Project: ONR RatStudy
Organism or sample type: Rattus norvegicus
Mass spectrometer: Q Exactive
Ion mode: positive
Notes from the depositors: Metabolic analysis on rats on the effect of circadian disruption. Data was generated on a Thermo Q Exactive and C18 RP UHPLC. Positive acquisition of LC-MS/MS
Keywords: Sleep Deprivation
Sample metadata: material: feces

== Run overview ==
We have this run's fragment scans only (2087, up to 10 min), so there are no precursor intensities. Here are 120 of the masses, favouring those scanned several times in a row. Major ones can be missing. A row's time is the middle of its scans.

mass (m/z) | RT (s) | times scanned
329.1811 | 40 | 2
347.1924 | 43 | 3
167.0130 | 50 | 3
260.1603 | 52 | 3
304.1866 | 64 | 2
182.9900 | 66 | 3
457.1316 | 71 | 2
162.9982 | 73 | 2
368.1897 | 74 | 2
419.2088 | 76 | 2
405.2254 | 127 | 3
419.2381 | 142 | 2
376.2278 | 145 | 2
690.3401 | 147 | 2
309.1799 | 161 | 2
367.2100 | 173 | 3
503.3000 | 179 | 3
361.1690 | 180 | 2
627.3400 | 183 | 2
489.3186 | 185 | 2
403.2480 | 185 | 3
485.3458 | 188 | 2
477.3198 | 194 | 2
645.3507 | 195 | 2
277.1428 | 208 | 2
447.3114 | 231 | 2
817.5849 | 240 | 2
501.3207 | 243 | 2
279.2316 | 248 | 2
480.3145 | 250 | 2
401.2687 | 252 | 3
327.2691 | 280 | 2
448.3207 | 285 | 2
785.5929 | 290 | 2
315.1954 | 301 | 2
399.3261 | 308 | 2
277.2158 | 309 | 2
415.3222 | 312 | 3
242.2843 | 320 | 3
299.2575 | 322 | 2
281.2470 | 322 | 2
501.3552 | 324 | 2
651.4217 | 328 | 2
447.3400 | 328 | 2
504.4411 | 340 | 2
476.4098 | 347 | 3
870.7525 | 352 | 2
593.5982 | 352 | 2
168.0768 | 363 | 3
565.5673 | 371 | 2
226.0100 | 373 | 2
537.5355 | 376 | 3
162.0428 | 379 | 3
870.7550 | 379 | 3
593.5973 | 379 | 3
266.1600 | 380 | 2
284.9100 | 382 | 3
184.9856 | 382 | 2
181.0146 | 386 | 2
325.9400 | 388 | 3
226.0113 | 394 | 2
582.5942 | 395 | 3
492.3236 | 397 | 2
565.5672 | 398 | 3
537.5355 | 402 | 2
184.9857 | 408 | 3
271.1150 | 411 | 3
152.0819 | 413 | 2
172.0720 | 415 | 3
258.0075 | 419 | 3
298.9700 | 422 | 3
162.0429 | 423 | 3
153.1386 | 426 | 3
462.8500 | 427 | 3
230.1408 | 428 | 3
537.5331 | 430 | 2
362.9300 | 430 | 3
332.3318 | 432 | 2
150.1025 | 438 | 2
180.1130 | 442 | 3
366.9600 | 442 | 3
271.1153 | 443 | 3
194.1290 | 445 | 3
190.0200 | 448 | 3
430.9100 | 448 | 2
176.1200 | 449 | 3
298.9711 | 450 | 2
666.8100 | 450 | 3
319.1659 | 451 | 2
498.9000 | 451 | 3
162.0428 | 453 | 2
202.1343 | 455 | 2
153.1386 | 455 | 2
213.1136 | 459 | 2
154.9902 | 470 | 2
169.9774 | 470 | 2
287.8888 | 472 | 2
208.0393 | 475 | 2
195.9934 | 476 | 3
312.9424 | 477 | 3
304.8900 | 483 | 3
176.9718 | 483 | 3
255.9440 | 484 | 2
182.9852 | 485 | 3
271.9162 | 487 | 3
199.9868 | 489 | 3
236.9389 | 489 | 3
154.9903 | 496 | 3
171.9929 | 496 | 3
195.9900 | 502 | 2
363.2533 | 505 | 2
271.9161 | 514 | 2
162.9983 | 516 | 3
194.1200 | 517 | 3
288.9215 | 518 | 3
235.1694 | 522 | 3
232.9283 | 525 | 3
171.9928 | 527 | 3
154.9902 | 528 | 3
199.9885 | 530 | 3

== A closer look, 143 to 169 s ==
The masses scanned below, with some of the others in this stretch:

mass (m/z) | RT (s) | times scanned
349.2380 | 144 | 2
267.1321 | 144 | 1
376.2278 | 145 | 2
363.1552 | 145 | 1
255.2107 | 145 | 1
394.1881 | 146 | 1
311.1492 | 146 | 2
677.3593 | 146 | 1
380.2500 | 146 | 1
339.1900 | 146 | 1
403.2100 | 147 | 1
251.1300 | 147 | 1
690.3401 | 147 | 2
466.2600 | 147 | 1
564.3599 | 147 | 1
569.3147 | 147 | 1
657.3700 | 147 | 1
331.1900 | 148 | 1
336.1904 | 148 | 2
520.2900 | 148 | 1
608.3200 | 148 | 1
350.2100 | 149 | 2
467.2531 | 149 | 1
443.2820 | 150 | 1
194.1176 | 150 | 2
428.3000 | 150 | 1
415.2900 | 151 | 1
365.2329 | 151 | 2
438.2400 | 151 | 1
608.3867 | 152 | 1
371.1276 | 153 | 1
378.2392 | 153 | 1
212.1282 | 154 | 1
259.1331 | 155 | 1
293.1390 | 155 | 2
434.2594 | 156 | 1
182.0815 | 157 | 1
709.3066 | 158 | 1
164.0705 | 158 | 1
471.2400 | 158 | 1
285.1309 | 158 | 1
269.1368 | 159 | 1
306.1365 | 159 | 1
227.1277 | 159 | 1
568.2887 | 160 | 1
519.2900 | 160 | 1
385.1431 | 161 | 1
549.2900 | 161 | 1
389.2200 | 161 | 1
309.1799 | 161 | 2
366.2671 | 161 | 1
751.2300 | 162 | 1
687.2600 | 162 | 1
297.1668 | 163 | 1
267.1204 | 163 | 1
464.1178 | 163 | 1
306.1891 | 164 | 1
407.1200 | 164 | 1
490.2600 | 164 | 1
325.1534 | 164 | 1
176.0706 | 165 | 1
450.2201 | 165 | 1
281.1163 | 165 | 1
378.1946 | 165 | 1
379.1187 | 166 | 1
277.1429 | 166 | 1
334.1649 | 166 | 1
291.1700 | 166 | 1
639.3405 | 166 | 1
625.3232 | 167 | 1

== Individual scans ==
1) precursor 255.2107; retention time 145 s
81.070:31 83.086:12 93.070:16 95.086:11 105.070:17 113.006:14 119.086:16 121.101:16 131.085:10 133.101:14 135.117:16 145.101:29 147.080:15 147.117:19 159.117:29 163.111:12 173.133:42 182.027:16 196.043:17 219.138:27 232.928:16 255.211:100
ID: Small ions: 173.133 C13H17+, 159.117 C12H15+, 147.117 C11H15+, 145.101 C11H13+, 135.117 C10H15+, 133.101 C10H13+, 131.085 C10H11+, 121.101 C9H13+, 119.086 C9H11+, 105.070 C8H9+, 95.086 C7H11+, 93.070 C7H9+, 83.086 C6H11+, 81.070 C6H9+.

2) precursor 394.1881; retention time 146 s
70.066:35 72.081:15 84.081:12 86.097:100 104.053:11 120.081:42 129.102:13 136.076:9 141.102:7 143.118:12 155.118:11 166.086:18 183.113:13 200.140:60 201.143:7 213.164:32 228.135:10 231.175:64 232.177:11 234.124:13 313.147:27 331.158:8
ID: Best ion formula, uncertain: C20H28NO7+. A better scan would help confirm this. (p = 0.55).
Assigned peaks: 166.086 C9H12NO2+; 213.164 C16H21+ (C4H7NO7 lost); 231.175 C16H23O+ (C4H5NO6 lost); 234.124 C14H18O3+•

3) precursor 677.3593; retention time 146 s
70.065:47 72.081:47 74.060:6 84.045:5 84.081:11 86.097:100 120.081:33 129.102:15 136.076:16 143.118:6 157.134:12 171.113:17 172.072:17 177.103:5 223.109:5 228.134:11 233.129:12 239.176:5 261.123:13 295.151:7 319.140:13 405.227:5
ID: Small ions: 157.134 C8H17N2O+, 120.081 C8H10N+, 86.097 C5H12N+, 84.081 C5H10N+, 74.060 C3H8NO+, 72.081 C4H10N+, 70.065 C4H8N+.

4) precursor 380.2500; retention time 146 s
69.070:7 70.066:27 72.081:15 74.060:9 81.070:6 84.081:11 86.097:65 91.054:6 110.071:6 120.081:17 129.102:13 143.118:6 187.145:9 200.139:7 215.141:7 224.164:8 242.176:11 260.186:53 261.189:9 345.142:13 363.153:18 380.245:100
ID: Small ions: 120.081 C8H10N+, 91.054 C7H7+, 86.097 C5H12N+, 84.081 C5H10N+, 81.070 C6H9+, 74.060 C3H8NO+, 72.081 C4H10N+, 70.066 C4H8N+, 69.070 C5H9+.

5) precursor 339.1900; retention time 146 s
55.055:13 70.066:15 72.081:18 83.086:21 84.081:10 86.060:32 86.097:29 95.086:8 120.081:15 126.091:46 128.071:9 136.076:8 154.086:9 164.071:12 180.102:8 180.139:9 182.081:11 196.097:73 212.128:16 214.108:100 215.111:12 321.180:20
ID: Precursor loses H2O to 321.180. Candidate ion formulas, none certain: C17H27N2O5+ 0.76. Top candidate: [M+H]+ of C17H26N2O5. Under C17H27N2O5+: fragments: 321.180 C17H25N2O4+, 214.108 C10H16NO4+, 212.128 C11H18NO3+, 196.097 C10H14NO3+, 182.081 C9H12NO3+, 180.139 C11H18NO+, 180.102 C10H14NO2+, 164.071 C9H10NO2+, 154.086 C8H12NO2+, 136.076 C8H10NO+, 128.071 C6H10NO2+, 126.091 C7H12NO+, 120.081 C8H10N+, 95.086 C7H11+, 86.097 C5H12N+, 86.060 C4H8NO+, 84.081 C5H10N+, 83.086 C6H11+, 72.081 C4H10N+, 70.066 C4H8N+, 55.055 C4H7+.

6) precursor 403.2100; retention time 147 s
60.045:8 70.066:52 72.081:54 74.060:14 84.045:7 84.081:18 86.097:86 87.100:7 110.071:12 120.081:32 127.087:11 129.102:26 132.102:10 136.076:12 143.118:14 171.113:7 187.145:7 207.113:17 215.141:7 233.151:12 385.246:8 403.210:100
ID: Small ions: 136.076 C8H10NO+, 120.081 C8H10N+, 86.097 C5H12N+, 84.081 C5H10N+, 84.045 C4H6NO+, 74.060 C3H8NO+, 72.081 C4H10N+, 70.066 C4H8N+, 60.045 C2H6NO+.

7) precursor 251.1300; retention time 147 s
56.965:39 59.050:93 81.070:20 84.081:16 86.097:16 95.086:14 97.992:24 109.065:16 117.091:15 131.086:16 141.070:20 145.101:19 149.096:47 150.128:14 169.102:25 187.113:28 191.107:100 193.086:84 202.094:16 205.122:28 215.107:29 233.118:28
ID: Small ions: 150.128 C10H16N+, 145.101 C11H13+, 131.086 C10H11+, 95.086 C7H11+, 86.097 C5H12N+, 84.081 C5H10N+, 81.070 C6H9+, 59.050 C3H7O+.

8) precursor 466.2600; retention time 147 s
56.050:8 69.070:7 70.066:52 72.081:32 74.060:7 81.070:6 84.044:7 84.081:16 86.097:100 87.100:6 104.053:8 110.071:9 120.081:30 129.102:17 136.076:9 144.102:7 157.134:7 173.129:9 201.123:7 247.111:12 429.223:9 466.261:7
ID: Small ions: 120.081 C8H10N+, 86.097 C5H12N+, 84.081 C5H10N+, 84.044 C4H6NO+, 81.070 C6H9+, 74.060 C3H8NO+, 72.081 C4H10N+, 70.066 C4H8N+, 69.070 C5H9+, 56.050 C3H6N+.

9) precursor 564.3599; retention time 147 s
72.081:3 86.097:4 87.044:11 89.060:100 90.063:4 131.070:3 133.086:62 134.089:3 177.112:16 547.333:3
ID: [M+NH4]+ of dodecaethylene glycol (C24H50O13); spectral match. OCCOCCOCCOCCOCCOCCOCCOCCOCCOCCOCCOCCO.
Assigned peaks: 87.044 C4H7O2+; 89.060 C4H9O2+ (*CCOCCO); 131.070 C6H11O3+; 133.086 C6H13O3+ (*CCOCCOCCO); 177.112 C8H17O4+ (*CCOCCOCCOCCO); 547.333 C24H51O13+ (NH3 lost)

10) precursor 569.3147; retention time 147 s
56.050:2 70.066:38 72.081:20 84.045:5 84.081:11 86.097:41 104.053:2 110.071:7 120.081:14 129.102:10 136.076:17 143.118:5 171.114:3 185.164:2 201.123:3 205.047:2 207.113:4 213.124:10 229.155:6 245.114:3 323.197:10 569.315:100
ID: Appears at about the same time as scan 9, and the two masses fit one molecule, C24H50O13, as [M+NH4]+ there and [M+Na]+ here. Going by this scan only: Small ions: 120.081 C8H10N+, 86.097 C5H12N+, 84.081 C5H10N+, 84.045 C4H6NO+, 72.081 C4H10N+, 70.066 C4H8N+, 56.050 C3H6N+.

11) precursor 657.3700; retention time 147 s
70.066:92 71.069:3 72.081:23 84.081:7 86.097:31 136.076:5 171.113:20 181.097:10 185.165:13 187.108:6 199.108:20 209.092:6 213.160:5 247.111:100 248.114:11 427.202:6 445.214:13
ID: Small ions: 86.097 C5H12N+, 84.081 C5H10N+, 72.081 C4H10N+, 70.066 C4H8N+.

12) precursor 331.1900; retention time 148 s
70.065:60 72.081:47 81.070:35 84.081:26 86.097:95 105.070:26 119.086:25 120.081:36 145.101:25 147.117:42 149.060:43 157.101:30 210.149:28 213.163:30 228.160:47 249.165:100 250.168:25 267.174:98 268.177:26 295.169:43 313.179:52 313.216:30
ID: Precursor loses H2O to 313.179, 2 H2O to 295.169, CH2O2 + H2O to 267.174. Small ions: 157.101 C12H13+, 147.117 C11H15+, 145.101 C11H13+, 120.081 C8H10N+, 119.086 C9H11+, 105.070 C8H9+, 86.097 C5H12N+, 84.081 C5H10N+, 81.070 C6H9+, 72.081 C4H10N+, 70.065 C4H8N+.

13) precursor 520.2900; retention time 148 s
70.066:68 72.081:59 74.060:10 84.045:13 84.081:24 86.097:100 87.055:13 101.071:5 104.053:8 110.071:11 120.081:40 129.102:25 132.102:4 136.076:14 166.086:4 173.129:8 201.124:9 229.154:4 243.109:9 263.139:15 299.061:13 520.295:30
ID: Small ions: 120.081 C8H10N+, 87.055 C3H7N2O+, 86.097 C5H12N+, 84.081 C5H10N+, 84.045 C4H6NO+, 74.060 C3H8NO+, 72.081 C4H10N+, 70.066 C4H8N+.

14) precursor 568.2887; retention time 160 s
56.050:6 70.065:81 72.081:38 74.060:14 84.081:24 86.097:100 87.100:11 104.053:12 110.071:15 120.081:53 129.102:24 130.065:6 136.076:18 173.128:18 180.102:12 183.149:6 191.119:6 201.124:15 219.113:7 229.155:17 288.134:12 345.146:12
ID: Small ions: 130.065 C9H8N+, 120.081 C8H10N+, 86.097 C5H12N+, 84.081 C5H10N+, 74.060 C3H8NO+, 72.081 C4H10N+, 70.065 C4H8N+, 56.050 C3H6N+.

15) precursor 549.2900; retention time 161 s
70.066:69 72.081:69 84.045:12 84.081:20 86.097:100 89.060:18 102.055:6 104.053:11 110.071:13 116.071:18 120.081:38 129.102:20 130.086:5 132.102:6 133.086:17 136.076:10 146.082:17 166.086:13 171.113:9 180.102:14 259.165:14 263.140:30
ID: Best ion formula, uncertain: C27H41N4O8+. (p = 0.72).
Assigned peaks: 70.066 C4H8N+; 72.081 C4H10N+; 84.045 C4H6NO+; 84.081 C5H10N+; 86.097 C5H12N+; 102.055 C4H8NO2+; 110.071 C5H8N3+; 116.071 C5H10NO2+; 120.081 C8H10N+; 129.102 C6H13N2O+; 130.086 C6H12NO2+; 132.102 C6H14NO2+; 136.076 C8H10NO+; 146.082 C6H12NO3+; 166.086 C9H12NO2+; 171.113 C8H15N2O2+; 180.102 C10H14NO2+; 259.165 C12H23N2O4+; 263.140 C14H19N2O3+

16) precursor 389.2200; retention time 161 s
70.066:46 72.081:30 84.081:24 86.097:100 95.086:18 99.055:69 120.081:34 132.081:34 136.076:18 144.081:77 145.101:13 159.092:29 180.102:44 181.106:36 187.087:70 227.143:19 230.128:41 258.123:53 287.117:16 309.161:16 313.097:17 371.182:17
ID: Small ions: 145.101 C11H13+, 144.081 C10H10N+, 132.081 C9H10N+, 120.081 C8H10N+, 99.055 C4H7N2O+, 95.086 C7H11+, 86.097 C5H12N+, 84.081 C5H10N+, 72.081 C4H10N+, 70.066 C4H8N+.

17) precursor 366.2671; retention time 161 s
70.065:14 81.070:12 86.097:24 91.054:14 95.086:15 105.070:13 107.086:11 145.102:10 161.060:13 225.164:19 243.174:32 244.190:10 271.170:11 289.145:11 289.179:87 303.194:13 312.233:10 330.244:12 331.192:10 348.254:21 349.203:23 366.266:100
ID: Best ion formula, uncertain: C21H36NO4+. (p = 0.61).
Assigned peaks: 70.065 C4H8N+; 81.070 C6H9+; 86.097 C5H12N+; 91.054 C7H7+; 95.086 C7H11+; 105.070 C8H9+; 107.086 C8H11+; 145.102 C11H13+; 161.060 C10H9O2+; 244.190 C13H26NO3+ (C8H10O lost); 271.170 C18H23O2+; 289.179 C18H25O3+; 303.194 C19H27O3+; 312.233 C21H30NO+ (3 H2O lost); 330.244 C21H32NO2+ (2 H2O lost); 348.254 C21H34NO3+ (H2O lost); 366.266 C21H36NO4+ (precursor)

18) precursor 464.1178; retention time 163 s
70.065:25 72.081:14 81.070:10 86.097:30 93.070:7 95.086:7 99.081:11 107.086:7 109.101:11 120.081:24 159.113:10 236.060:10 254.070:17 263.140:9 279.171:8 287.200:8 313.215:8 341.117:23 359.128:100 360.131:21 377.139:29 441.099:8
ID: Small ions: 120.081 C8H10N+, 109.101 C8H13+, 107.086 C8H11+, 95.086 C7H11+, 93.070 C7H9+, 86.097 C5H12N+, 81.070 C6H9+, 72.081 C4H10N+, 70.065 C4H8N+.

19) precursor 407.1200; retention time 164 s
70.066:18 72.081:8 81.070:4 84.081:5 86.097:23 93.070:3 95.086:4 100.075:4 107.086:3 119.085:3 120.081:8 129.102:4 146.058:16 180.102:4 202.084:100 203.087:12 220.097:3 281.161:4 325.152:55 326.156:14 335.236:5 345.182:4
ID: Small ions: 120.081 C8H10N+, 86.097 C5H12N+, 72.081 C4H10N+, 70.066 C4H8N+.

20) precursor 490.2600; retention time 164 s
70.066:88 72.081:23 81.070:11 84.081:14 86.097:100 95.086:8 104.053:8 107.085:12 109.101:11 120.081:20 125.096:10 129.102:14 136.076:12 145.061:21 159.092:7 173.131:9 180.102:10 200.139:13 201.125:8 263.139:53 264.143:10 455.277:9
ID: Small ions: 120.081 C8H10N+, 109.101 C8H13+, 107.085 C8H11+, 95.086 C7H11+, 86.097 C5H12N+, 84.081 C5H10N+, 81.070 C6H9+, 72.081 C4H10N+, 70.066 C4H8N+.

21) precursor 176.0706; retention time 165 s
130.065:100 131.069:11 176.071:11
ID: Tentatively Indole-3-acetic acid, O=C(O)Cc1c[nH]c2ccccc12 (C10H9NO2, [M+H]+). (p = 0.69). Class: Indoles and derivatives.
Ranked candidates for C10H9NO2 [M+H]+: 69% Indole-3-acetic acid, O=C(O)Cc1c[nH]c2ccccc12; 31% none of these
Assigned peaks: 130.065 C9H8N+ (CH2O2 lost); 176.071 C10H10NO2+ (precursor)

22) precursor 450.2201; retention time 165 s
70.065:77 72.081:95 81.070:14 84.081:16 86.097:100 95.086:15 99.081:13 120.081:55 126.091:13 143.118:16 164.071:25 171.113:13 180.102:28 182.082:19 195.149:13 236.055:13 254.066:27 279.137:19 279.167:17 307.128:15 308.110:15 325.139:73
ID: Best ion formula, uncertain: C22H32N3O7+. A better scan would help confirm this. (p = 0.68).
Assigned peaks: 70.065 C4H8N+; 72.081 C4H10N+; 81.070 C6H9+; 84.081 C5H10N+; 86.097 C5H12N+; 95.086 C7H11+; 99.081 C6H11O+; 120.081 C8H10N+; 126.091 C7H12NO+; 143.118 C7H15N2O+; 164.071 C9H10NO2+; 171.113 C8H15N2O2+; 180.102 C10H14NO2+; 182.082 C9H12NO3+; 195.149 C11H19N2O+; 236.055 C11H10NO5+; 254.066 C11H12NO6+ (C11H20N2O lost); 279.137 C19H19O2+; 307.128 C15H19N2O5+ (C7H13NO2 lost); 325.139 C15H21N2O6+ (C7H11NO lost)

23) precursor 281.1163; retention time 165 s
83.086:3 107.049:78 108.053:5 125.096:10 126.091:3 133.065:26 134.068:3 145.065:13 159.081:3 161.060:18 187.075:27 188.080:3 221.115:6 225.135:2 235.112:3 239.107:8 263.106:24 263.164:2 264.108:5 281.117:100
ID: Composition C18H17O3+; not identified further. (p = 1.00).
Ranked candidates: 24% Enterolactone, O=C1OCC(Cc2cccc(O)c2)C1Cc1cccc(O)c1 as [M+H-H2O]+; 9% O=CC(=Cc1ccc(O)cc1)CC=Cc1ccc(O)cc1 as [M+H]+; 67% none of these
Assigned peaks: 107.049 C7H7O+ (C11H10O2 lost); 133.065 C9H9O+ (C9H8O2 lost); 145.065 C10H9O+ (C8H8O2 lost); 161.060 C10H9O2+ (C8H8O lost); 187.075 C12H11O2+ (C6H6O lost); 239.107 C16H15O2+ (C2H2O lost); 263.106 C18H15O2+ (H2O lost); 281.117 C18H17O3+ (precursor)

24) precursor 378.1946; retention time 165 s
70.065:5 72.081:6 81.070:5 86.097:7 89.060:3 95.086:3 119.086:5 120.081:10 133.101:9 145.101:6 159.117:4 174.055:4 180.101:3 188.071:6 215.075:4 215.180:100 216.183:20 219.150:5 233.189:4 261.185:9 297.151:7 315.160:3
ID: Small ions: 145.101 C11H13+, 133.101 C10H13+, 120.081 C8H10N+, 86.097 C5H12N+, 72.081 C4H10N+. Candidate ion formulas, none certain: C20H29ClN3O2+ 0.22.

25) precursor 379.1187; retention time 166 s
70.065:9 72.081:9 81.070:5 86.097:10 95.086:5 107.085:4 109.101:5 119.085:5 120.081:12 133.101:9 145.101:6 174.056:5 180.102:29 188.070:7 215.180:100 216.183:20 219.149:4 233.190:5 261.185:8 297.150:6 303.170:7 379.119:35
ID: Small ions: 145.101 C11H13+, 133.101 C10H13+, 120.081 C8H10N+, 86.097 C5H12N+, 81.070 C6H9+, 72.081 C4H10N+, 70.065 C4H8N+.

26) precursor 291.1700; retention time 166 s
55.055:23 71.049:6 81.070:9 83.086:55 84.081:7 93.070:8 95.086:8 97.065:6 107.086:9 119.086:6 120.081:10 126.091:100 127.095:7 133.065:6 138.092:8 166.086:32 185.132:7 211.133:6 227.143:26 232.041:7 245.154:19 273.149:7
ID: Small ions: 120.081 C8H10N+, 119.086 C9H11+, 107.086 C8H11+, 95.086 C7H11+, 93.070 C7H9+, 84.081 C5H10N+, 83.086 C6H11+, 81.070 C6H9+, 55.055 C4H7+. Candidate ion formulas, none certain: C16H23N2O3+ 0.44.

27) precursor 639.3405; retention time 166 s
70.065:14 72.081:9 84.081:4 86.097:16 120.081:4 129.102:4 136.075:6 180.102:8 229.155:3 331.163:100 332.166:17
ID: Small ions: 86.097 C5H12N+, 72.081 C4H10N+, 70.065 C4H8N+.

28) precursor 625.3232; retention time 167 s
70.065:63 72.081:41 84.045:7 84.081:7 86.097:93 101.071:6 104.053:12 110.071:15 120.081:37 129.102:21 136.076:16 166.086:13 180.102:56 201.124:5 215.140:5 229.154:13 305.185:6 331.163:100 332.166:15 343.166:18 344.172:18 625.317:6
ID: Best ion formula, uncertain: C33H45N4O8+. A better scan would help confirm this. (p = 0.67).
Assigned peaks: 70.065 C4H8N+; 72.081 C4H10N+; 84.045 C4H6NO+; 84.081 C5H10N+; 86.097 C5H12N+; 101.071 C4H9N2O+; 110.071 C5H8N3+; 120.081 C8H10N+; 129.102 C6H13N2O+; 136.076 C8H10NO+; 166.086 C9H12NO2+; 180.102 C10H14NO2+; 201.124 C9H17N2O3+; 215.140 C10H19N2O3+; 229.154 C11H21N2O3+; 305.185 C17H25N2O3+; 331.163 C13H23N4O6+; 343.166 C19H23N2O4+; 344.172 C16H26NO7+; 625.317 C33H45N4O8+ (precursor)

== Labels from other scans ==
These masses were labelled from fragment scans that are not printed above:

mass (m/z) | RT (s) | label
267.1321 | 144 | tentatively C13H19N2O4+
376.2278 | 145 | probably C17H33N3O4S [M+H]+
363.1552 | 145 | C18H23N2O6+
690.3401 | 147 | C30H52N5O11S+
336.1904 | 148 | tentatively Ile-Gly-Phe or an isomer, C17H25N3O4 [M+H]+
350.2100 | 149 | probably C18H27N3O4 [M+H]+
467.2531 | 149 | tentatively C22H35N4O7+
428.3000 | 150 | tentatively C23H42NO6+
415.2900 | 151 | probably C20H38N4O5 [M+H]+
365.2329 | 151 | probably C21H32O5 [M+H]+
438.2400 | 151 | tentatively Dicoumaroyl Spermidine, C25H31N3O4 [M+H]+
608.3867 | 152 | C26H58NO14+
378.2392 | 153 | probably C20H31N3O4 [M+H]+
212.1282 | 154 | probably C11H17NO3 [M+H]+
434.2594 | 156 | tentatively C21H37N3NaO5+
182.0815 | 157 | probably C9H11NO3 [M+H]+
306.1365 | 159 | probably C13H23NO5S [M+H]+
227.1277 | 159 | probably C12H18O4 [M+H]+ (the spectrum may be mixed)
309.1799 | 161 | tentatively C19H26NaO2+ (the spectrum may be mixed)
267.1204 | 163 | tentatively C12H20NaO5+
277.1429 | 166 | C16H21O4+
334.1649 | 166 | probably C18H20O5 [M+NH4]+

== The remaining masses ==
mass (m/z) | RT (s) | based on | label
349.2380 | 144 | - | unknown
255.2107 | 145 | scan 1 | unknown
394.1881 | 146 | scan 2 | tentatively C20H28NO7+
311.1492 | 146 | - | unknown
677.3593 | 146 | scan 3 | unknown
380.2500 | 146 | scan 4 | unknown
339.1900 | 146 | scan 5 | unknown
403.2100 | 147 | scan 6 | unknown
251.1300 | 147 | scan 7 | unknown
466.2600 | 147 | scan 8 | unknown
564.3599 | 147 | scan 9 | putatively dodecaethylene glycol, C24H50O13 [M+NH4]+, usually a lab contaminant
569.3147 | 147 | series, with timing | probably [M+Na]+ of the molecule that gives 564.3599 (putatively dodecaethylene glycol), usually a lab contaminant
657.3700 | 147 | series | likely an ethoxylated polymer, one of a series 44.026 Da apart in neutral mass
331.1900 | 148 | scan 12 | unknown
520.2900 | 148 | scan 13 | unknown
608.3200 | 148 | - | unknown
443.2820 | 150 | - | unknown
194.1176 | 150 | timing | probably [M+H-H2O]+ of the molecule that gives 212.1282 (C11H17NO3)
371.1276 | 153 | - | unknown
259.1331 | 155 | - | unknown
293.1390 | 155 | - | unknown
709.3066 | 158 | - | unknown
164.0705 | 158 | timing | probably [M+H-H2O]+ of the molecule that gives 182.0815 (C9H11NO3)
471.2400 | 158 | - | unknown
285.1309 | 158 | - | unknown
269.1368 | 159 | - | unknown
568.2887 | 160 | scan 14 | unknown
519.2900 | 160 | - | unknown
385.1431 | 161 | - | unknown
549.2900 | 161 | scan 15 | tentatively C27H41N4O8+
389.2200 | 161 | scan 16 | unknown
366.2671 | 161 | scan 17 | tentatively C21H36NO4+
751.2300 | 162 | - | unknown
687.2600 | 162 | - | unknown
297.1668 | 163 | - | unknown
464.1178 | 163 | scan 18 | unknown
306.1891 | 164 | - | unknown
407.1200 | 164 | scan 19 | unknown
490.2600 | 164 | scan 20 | unknown
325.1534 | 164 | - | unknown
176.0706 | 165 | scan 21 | tentatively Indole-3-acetic acid, C10H9NO2 [M+H]+
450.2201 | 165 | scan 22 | tentatively C22H32N3O7+
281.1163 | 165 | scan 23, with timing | probably [M+H-2H2O]+ of the molecule that gives 334.1649 (C18H20O5)
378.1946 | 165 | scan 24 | unknown
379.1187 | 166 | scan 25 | unknown
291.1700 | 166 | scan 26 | unknown
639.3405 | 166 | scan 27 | unknown
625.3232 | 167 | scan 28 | tentatively C33H45N4O8+

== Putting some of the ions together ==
- At 147 s, 2 masses probably come from one molecule, putatively dodecaethylene glycol (C24H50O13), usually a lab contaminant: 564.3599 [M+NH4]+ and 569.3147 [M+Na]+.
- At 154 s, 2 masses probably come from one molecule, C11H17NO3: 212.1282 [M+H]+ and 194.1176 [M+H-H2O]+.
- At 157 s, 2 masses probably come from one molecule, C9H11NO3: 182.0815 [M+H]+ and 164.0705 [M+H-H2O]+.
- At 166 s, 2 masses probably come from one molecule, C18H20O5: 334.1649 [M+NH4]+ and 281.1163 [M+H-2H2O]+.